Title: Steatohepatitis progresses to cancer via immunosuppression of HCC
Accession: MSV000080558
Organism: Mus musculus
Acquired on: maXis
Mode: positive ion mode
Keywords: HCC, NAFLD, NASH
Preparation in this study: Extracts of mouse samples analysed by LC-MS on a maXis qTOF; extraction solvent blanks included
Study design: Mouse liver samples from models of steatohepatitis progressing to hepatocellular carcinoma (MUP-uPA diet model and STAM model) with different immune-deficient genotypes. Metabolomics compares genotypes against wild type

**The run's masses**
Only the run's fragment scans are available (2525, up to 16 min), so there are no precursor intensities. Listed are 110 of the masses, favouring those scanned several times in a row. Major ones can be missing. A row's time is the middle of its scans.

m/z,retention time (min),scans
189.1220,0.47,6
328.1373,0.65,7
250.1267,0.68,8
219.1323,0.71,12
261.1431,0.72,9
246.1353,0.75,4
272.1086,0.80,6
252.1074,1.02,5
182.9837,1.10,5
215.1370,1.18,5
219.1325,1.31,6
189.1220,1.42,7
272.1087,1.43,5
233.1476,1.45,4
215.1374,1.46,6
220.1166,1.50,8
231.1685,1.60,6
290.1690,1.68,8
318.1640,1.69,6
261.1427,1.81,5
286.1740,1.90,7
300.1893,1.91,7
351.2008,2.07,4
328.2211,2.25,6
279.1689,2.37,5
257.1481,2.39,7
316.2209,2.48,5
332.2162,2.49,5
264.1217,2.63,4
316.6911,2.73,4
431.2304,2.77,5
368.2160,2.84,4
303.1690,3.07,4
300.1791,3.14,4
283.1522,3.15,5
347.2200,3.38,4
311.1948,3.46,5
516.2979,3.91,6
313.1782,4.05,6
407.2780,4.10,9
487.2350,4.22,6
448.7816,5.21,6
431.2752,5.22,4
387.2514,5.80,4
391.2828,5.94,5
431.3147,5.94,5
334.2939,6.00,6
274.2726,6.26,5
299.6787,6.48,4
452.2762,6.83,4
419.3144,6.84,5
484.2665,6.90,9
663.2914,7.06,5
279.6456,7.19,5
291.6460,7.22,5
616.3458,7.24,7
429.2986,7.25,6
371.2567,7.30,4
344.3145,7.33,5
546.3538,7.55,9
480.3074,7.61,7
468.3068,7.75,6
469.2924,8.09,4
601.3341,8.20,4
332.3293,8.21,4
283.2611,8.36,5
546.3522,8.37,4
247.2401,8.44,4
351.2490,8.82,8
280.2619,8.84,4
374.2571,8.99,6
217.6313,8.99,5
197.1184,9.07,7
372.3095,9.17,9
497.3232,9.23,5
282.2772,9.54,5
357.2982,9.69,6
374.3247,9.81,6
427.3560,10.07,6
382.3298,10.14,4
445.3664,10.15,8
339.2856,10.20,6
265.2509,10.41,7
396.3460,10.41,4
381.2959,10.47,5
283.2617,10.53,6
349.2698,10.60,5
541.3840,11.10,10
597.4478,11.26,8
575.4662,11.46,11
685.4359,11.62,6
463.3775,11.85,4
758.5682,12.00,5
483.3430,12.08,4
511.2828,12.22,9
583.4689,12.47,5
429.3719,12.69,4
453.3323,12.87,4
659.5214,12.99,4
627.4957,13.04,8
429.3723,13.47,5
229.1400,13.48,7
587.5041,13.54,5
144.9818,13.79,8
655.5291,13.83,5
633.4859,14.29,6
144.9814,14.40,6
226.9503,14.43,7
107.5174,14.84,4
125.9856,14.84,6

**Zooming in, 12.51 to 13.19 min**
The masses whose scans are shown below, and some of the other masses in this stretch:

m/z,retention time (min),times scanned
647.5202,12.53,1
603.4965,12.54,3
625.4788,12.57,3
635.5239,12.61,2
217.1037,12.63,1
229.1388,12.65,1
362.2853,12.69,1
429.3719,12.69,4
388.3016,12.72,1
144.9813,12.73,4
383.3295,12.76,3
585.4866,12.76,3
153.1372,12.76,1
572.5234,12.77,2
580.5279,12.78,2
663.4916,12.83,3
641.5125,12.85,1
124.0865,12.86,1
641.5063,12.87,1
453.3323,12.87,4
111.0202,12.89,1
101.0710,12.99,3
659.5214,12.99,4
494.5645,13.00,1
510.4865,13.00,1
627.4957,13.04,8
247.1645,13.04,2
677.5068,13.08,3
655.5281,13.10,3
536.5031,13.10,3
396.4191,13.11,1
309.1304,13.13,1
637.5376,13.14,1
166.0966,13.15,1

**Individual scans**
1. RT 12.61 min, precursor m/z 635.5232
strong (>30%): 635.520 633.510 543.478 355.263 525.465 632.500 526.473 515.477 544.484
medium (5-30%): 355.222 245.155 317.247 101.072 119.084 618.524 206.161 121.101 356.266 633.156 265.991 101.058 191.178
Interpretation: The ion is C39H71O6+. This scan alone may not settle the call.

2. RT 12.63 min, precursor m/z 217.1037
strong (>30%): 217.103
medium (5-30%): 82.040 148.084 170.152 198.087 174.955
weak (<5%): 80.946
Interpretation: Reads as inorganic or metal-containing ion. This scan alone may not settle the call.

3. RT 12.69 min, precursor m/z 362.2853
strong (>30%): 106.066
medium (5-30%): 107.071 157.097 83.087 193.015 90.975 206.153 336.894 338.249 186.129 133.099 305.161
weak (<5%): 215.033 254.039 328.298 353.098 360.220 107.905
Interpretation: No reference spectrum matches. Ranked ion formulas (unconfirmed): C23H40NS+ 0.14; C19H40NO5+ 0.10. Low-mass fragments fit 106.066 C7H8N+.

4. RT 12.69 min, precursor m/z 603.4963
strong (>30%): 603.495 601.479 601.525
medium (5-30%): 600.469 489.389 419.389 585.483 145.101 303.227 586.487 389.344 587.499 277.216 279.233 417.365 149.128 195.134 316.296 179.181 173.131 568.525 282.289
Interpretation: Tentative composition C38H67O5+.

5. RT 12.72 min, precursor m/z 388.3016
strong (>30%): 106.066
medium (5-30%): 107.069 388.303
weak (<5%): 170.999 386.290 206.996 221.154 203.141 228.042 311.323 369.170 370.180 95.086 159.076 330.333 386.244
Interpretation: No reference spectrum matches. Ranked ion formulas (unconfirmed): C21H42NO5+ 0.28. Low-mass fragments fit 106.066 C7H8N+.

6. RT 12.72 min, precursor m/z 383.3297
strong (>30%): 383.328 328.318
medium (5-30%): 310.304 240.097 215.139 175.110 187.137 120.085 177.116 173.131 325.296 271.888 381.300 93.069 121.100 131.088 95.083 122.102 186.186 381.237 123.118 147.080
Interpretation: Tentative composition C27H43O+. This scan alone may not settle the call.

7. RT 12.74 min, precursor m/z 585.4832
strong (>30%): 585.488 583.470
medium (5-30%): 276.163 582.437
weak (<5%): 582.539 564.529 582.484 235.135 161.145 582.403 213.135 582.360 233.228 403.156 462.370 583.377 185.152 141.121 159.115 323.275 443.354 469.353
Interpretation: Tentative composition C38H65O4+. This scan alone may not settle the call.

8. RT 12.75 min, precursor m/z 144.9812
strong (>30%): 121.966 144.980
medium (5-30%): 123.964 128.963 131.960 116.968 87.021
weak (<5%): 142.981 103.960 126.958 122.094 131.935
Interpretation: Reads as inorganic or metal-containing ion.

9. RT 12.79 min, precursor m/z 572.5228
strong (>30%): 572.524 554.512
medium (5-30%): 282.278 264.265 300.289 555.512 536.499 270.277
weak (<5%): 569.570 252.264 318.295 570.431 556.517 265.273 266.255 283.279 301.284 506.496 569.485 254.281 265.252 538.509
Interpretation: Tentatively the lipid Cer 34:0;O4 (C34H69NO5, [M+H]+). This scan alone may not settle the call.
Fragment ions:
  265.252 C18H33O+
  270.277 C17H36NO+
  282.278 C18H36NO+
  300.289 C18H38NO2+
  536.499 C34H66NO3+ (loss of 2 H2O)
  554.512 C34H68NO4+ (loss of H2O)
  572.524 C34H70NO5+ precursor

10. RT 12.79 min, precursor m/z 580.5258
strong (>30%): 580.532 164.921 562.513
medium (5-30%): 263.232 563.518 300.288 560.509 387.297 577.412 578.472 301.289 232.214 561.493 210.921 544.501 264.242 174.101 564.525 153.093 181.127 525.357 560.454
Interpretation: Tentative composition C36H70NO4+.

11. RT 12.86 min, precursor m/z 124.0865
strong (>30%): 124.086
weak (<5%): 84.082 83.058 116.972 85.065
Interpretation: The ion is C6H10N3+. This scan alone may not settle the call.

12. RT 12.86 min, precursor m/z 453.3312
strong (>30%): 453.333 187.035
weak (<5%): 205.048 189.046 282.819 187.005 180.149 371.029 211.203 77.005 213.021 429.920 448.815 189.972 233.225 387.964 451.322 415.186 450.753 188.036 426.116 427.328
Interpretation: Tentative composition C30H45O3+. This scan alone may not settle the call.

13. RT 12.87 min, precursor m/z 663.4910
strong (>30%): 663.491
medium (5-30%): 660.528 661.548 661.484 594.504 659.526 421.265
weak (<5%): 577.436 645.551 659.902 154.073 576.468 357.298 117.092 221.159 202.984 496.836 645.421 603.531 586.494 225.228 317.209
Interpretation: Tentative composition C36H72O8P+. This scan alone may not settle the call.

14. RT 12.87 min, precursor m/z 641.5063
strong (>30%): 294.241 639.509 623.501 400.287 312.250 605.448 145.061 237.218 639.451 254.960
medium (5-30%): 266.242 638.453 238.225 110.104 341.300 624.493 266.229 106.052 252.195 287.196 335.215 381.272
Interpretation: Tentative composition C36H69N2O7+.

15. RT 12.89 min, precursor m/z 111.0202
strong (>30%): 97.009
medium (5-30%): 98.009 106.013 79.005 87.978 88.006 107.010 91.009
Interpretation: Tentative composition C2H8O3P+. This scan alone may not settle the call. Much of the strong signal is not assigned to this ion.

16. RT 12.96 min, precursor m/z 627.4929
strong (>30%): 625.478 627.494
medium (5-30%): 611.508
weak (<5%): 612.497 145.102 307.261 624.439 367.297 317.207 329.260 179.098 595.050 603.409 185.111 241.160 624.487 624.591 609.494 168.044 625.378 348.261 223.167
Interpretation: Tentative composition C40H67O5+. This scan alone may not settle the call.

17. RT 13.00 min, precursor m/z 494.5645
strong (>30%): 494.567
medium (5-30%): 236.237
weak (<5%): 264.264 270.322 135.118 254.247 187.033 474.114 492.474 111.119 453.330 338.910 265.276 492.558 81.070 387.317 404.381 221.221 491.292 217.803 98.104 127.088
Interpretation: Tentative composition C34H72N+.

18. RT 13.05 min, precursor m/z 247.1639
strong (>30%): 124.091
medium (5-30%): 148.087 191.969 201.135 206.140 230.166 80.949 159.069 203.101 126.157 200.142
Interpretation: Tentative composition C12H19N6+. This scan alone may not settle the call. Much of the strong signal is not assigned to this ion.

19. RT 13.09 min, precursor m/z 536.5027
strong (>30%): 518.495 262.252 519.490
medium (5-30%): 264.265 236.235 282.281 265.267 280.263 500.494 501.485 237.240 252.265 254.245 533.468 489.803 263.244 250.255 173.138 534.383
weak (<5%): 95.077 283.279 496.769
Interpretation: The ion is C34H66NO3+. This scan alone may not settle the call.

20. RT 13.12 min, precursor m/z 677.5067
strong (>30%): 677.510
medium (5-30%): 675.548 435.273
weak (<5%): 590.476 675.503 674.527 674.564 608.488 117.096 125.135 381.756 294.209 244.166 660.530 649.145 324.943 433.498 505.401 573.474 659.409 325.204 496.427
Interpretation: The ion is C37H70N2NaO7+. This scan alone may not settle the call.

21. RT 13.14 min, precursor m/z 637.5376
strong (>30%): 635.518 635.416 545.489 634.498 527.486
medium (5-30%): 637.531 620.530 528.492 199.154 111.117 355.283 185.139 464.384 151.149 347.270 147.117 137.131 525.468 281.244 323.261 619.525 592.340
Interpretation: Tentative composition C39H73O6+.

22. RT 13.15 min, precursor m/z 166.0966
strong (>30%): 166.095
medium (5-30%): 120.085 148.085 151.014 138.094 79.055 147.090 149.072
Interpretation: Tentative composition C8H12N3O+.

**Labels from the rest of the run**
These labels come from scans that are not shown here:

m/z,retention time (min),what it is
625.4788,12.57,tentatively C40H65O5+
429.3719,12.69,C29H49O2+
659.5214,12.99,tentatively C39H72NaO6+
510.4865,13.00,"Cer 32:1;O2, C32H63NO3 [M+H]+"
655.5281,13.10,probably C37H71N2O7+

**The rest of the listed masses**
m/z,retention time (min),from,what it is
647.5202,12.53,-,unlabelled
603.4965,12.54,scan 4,tentatively C38H67O5+
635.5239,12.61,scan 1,probably C39H71O6+
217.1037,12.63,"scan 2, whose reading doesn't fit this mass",unlabelled
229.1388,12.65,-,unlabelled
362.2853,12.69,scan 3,unlabelled
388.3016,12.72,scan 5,unlabelled
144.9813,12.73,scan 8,probably an inorganic or metal-containing ion
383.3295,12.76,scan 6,tentatively C27H43O+
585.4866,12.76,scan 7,tentatively C38H65O4+
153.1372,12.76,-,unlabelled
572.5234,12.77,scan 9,"tentatively Cer 34:0;O4, C34H69NO5 [M+H]+"
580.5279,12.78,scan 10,tentatively C36H70NO4+
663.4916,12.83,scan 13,tentatively C36H72O8P+
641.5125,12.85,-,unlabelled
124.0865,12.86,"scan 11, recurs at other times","probably C6H10N3+ (perhaps background, or a peak's tail)"
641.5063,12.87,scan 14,tentatively C36H69N2O7+
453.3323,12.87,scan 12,tentatively C30H45O3+
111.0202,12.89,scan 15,tentatively C2H8O3P+ (the spectrum may be mixed)
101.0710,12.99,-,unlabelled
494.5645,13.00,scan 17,tentatively C34H72N+
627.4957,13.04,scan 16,tentatively C40H67O5+
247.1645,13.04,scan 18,tentatively C12H19N6+ (the spectrum may be mixed)
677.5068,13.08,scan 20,probably C37H70N2NaO7+
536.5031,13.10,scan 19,probably C34H66NO3+
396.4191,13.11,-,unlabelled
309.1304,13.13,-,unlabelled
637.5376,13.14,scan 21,tentatively C39H73O6+
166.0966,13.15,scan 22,tentatively C8H12N3O+